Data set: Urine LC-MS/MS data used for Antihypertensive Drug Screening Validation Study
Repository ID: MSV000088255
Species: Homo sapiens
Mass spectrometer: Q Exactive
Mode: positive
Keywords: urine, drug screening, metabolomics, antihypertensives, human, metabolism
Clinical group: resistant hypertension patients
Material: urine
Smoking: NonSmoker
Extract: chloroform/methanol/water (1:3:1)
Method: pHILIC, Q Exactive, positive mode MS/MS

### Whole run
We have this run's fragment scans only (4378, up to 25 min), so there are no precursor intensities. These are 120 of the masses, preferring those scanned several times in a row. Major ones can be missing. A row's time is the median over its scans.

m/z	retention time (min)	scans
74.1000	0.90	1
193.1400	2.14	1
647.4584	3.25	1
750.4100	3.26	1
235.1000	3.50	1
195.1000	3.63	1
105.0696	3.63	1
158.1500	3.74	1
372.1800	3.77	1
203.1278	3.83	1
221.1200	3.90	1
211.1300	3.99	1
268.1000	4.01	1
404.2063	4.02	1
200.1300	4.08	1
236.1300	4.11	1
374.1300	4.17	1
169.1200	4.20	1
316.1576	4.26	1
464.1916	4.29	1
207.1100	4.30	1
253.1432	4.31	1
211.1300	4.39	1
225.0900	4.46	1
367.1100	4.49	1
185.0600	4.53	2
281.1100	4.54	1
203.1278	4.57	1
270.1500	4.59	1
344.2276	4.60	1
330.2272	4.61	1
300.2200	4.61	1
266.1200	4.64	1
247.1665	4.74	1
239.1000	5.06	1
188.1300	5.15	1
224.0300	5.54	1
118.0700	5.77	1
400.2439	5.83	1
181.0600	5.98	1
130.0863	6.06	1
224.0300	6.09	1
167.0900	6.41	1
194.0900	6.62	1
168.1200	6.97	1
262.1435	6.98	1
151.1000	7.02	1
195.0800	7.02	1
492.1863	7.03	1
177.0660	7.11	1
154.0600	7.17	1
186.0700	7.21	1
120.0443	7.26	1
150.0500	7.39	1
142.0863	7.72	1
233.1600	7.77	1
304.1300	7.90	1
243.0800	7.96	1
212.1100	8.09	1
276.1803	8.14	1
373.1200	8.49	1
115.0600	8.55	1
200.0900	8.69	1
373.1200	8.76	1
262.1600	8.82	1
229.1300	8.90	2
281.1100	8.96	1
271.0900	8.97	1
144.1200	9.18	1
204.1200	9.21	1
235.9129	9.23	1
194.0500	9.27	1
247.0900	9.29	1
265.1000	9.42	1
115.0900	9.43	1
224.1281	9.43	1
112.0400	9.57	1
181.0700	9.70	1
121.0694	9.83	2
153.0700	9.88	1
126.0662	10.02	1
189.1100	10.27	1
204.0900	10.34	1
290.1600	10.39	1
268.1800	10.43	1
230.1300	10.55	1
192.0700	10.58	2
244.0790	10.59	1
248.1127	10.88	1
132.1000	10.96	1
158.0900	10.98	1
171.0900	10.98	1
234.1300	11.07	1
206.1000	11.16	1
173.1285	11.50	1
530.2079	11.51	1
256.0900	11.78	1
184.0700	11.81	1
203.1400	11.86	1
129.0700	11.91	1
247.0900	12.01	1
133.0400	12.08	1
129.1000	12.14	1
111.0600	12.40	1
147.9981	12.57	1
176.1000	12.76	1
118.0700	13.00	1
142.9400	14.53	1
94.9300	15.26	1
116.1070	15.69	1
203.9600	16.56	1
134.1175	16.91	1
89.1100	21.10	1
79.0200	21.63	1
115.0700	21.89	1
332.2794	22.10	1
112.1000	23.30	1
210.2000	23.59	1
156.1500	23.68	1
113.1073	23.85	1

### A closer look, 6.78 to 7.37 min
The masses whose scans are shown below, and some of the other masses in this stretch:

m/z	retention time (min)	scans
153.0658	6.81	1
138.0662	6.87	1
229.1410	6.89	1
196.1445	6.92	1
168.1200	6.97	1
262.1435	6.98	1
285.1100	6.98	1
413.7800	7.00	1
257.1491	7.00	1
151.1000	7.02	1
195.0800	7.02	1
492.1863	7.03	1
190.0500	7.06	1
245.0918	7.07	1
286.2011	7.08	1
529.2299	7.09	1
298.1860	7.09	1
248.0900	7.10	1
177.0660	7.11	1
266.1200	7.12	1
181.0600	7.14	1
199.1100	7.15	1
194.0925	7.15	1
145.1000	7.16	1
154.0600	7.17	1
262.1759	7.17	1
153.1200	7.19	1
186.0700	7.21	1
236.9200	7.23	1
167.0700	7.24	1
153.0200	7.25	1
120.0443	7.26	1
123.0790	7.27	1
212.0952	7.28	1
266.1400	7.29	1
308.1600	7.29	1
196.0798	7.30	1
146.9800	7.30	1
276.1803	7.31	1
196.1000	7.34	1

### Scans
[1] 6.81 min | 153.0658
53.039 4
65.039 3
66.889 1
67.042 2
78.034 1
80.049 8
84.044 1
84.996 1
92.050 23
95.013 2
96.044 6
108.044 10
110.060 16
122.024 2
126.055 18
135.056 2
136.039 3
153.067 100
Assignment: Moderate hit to N1-Methyl-2-pyridone-5-carboxamide, Cn1cc(C(=N)O)ccc1=O; C7H8N2O2 as [M+H]+. The formula is firmer than the structure.
Peak assignments:
- 153.067 C7H9N2O2+ precursor
- 136.039 C7H6NO2+ (NH3 lost)
- 135.056 C7H7N2O+ (H2O lost)
- 122.024 C6H4NO2+ (CH5N lost)
- 110.060 C6H8NO+ (HNCO lost)
- 108.044 C6H6NO+ (CH3NO lost)
- 92.050 C6H6N+ (CH3NO2 lost)
- 84.044 C4H6NO+ (C3H3NO lost)
- 80.049 C5H6N+ (C2H3NO2 lost)
- 78.034 C5H4N+ (C2H5NO2 lost)
- 65.039 C5H5+ (C2H4N2O2 lost)
- 53.039 C4H5+ (C3H4N2O2 lost)

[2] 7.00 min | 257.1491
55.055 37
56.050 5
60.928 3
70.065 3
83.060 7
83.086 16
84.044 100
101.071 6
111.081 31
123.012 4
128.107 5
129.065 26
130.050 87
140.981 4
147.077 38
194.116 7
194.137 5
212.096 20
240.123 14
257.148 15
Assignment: Level 2: C12H20N2O4 | [M+H]+ | C(C)CCC=CC(=O)NC(CCC(N)=O)C(=O)O.
Peak assignments:
- 257.148 C12H21N2O4+ precursor
- 240.123 C12H18NO4+ (NH3 lost)
- 147.077 C5H11N2O3+ (C7H10O lost)
- 130.050 C5H8NO3+ (C7H13NO lost)
- 129.065 C5H9N2O2+ (C7H12O2 lost)
- 128.107 C7H14NO+ (C5H7NO3 lost)
- 111.081 C7H11O+ (C5H10N2O3 lost)
- 101.071 C4H9N2O+ (C8H12O3 lost)
- 84.044 C4H6NO+ (C8H15NO3 lost)
- 83.086 C6H11+ (C6H10N2O4 lost)
- 83.060 C4H7N2+ (C8H14O4 lost)
- 55.055 C4H7+

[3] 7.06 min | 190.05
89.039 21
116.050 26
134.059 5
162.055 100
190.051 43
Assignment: Putatively Kynurenic acid (C10H7NO3, [M+H]+): O=C(O)c1cc(=O)c2ccccc2[nH]1. Belongs to Organoheterocyclic compounds > Quinolines and derivatives.
Peak assignments:
- 190.051 C10H8NO3+ precursor
- 162.055 C9H8NO2+ (CO lost)
- 134.059 C8H8NO+ (C2O2 lost)
- 116.050 C8H6N+ (C2H2O3 lost)
- 89.039 C7H5+ (C3H3NO3 lost)

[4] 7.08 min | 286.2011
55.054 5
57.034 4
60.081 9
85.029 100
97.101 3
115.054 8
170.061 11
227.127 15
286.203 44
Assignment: CAR 8:1, C15H27NO4, [M+H]+; acylcarnitine by its class-specific fragments.
Peak assignments:
- 286.203 C15H28NO4+ precursor
- 115.054 C9H7+
- 85.029 C4H5O2+
- 60.081 C3H10N+
- 57.034 C3H5O+
- 55.054 C4H7+

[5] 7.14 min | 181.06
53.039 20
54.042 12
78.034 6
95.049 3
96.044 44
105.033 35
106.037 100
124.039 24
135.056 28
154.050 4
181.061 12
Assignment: Small ions: 124.039 C6H6NO2+, 96.044 C5H6NO+, 78.034 C5H4N+, 53.039 C4H5+.

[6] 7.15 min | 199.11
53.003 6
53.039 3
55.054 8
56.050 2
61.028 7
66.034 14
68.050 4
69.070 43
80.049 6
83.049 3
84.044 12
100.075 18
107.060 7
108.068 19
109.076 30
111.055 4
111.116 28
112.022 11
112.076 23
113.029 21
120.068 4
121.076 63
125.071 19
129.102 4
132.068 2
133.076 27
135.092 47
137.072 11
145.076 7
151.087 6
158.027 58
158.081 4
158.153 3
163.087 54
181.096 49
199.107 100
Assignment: Small ions: 151.087 C8H11N2O+, 145.076 C9H9N2+, 133.076 C8H9N2+, 121.076 C7H9N2+, 111.116 C8H15+, 109.076 C6H9N2+, 69.070 C5H9+, 55.054 C4H7+.

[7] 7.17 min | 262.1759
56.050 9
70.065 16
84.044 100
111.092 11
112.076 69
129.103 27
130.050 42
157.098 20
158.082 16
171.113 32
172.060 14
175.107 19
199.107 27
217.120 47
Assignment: Small ions: 171.113 C8H15N2O2+, 158.082 C7H12NO3+, 130.050 C5H8NO3+, 129.103 C6H13N2O+, 112.076 C6H10NO+, 111.092 C6H11N2+, 84.044 C4H6NO+, 70.065 C4H8N+, 56.050 C3H6N+. Often a marker: 84.044 (glutamate or glutamine fragment), 70.065 (proline immonium); isomers are possible.

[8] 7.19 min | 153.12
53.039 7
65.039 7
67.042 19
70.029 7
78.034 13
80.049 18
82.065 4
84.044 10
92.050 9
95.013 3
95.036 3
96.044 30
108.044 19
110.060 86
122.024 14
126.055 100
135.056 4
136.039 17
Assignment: Not annotated.

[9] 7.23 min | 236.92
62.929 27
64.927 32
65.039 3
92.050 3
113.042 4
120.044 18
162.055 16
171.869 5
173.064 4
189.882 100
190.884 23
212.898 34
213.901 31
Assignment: Reads as inorganic or metal-containing ion. Estimated probability 0.80.

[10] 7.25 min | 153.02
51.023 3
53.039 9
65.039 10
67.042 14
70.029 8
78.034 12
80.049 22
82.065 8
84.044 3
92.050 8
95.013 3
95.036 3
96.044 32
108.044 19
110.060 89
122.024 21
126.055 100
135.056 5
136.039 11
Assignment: Small ions: 92.050 C6H6N+, 78.034 C5H4N+, 65.039 C5H5+.

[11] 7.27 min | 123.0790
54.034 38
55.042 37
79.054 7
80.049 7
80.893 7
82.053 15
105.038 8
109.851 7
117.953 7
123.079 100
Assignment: Small ions: 80.049 C5H6N+, 79.054 C6H7+, 54.034 C3H4N+.

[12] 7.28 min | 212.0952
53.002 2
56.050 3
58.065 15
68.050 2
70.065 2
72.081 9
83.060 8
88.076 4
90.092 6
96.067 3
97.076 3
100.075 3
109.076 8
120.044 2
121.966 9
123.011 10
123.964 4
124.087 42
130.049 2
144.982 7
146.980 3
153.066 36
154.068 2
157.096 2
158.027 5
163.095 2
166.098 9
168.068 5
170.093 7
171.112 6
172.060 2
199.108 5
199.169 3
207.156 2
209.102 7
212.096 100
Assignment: Small ions: 124.087 C6H10N3+, 109.076 C6H9N2+, 97.076 C5H9N2+, 90.092 C4H12NO+, 88.076 C4H10NO+, 83.060 C4H7N2+, 72.081 C4H10N+, 68.050 C4H6N+, 58.065 C3H8N+, 56.050 C3H6N+.

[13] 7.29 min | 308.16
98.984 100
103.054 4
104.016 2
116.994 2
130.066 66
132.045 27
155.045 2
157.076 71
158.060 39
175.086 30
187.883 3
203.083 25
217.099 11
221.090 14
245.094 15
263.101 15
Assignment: Small ions: 157.076 C10H9N2+, 130.066 C9H8N+. Often a marker: 130.066 (indole methylene); isomers are possible.

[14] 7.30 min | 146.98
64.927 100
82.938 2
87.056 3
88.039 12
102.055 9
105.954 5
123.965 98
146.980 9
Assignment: Reads as inorganic or metal-containing ion. This scan alone may not settle the call. Estimated probability 0.69.

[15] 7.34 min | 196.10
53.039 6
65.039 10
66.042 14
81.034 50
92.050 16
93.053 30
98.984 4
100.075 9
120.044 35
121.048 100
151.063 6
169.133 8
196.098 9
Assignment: Not annotated.

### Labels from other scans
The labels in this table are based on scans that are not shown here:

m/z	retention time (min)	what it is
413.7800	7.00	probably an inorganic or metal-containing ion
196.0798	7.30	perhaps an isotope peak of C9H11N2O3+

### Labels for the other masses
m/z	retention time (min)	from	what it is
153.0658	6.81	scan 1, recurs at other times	tentatively N1-Methyl-2-pyridone-5-carboxamide or an isomer, C7H8N2O2 [M+H]+ (perhaps background, or a peak's tail)
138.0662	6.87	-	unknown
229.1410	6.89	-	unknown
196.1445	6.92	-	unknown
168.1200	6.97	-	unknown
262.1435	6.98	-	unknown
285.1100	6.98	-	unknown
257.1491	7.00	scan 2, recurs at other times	putatively CCCCC=CC(=O)NC(CCC(N)=O)C(=O)O, C12H20N2O4 [M+H]+ (perhaps background, or a peak's tail)
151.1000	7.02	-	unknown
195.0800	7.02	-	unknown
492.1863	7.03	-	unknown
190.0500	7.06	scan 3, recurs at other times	putatively Kynurenic acid, C10H7NO3 [M+H]+ (perhaps background, or a peak's tail)
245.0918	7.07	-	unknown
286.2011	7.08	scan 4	CAR 8:1, C15H27NO4 [M+H]+
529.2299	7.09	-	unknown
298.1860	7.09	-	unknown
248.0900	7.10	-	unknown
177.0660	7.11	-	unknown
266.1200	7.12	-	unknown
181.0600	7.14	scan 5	unknown
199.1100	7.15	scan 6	unknown
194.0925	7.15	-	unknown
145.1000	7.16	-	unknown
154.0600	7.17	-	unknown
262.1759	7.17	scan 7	unknown
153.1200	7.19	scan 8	unknown
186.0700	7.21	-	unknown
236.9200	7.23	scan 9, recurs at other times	probably an inorganic or metal-containing ion (perhaps background, or a peak's tail)
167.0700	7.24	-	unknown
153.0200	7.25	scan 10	unknown
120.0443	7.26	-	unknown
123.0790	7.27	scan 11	unknown
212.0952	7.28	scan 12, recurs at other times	unknown (perhaps background, or a peak's tail)
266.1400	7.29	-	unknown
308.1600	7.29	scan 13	unknown
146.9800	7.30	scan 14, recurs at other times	probably an inorganic or metal-containing ion (perhaps background, or a peak's tail)
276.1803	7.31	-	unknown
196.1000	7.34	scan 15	unknown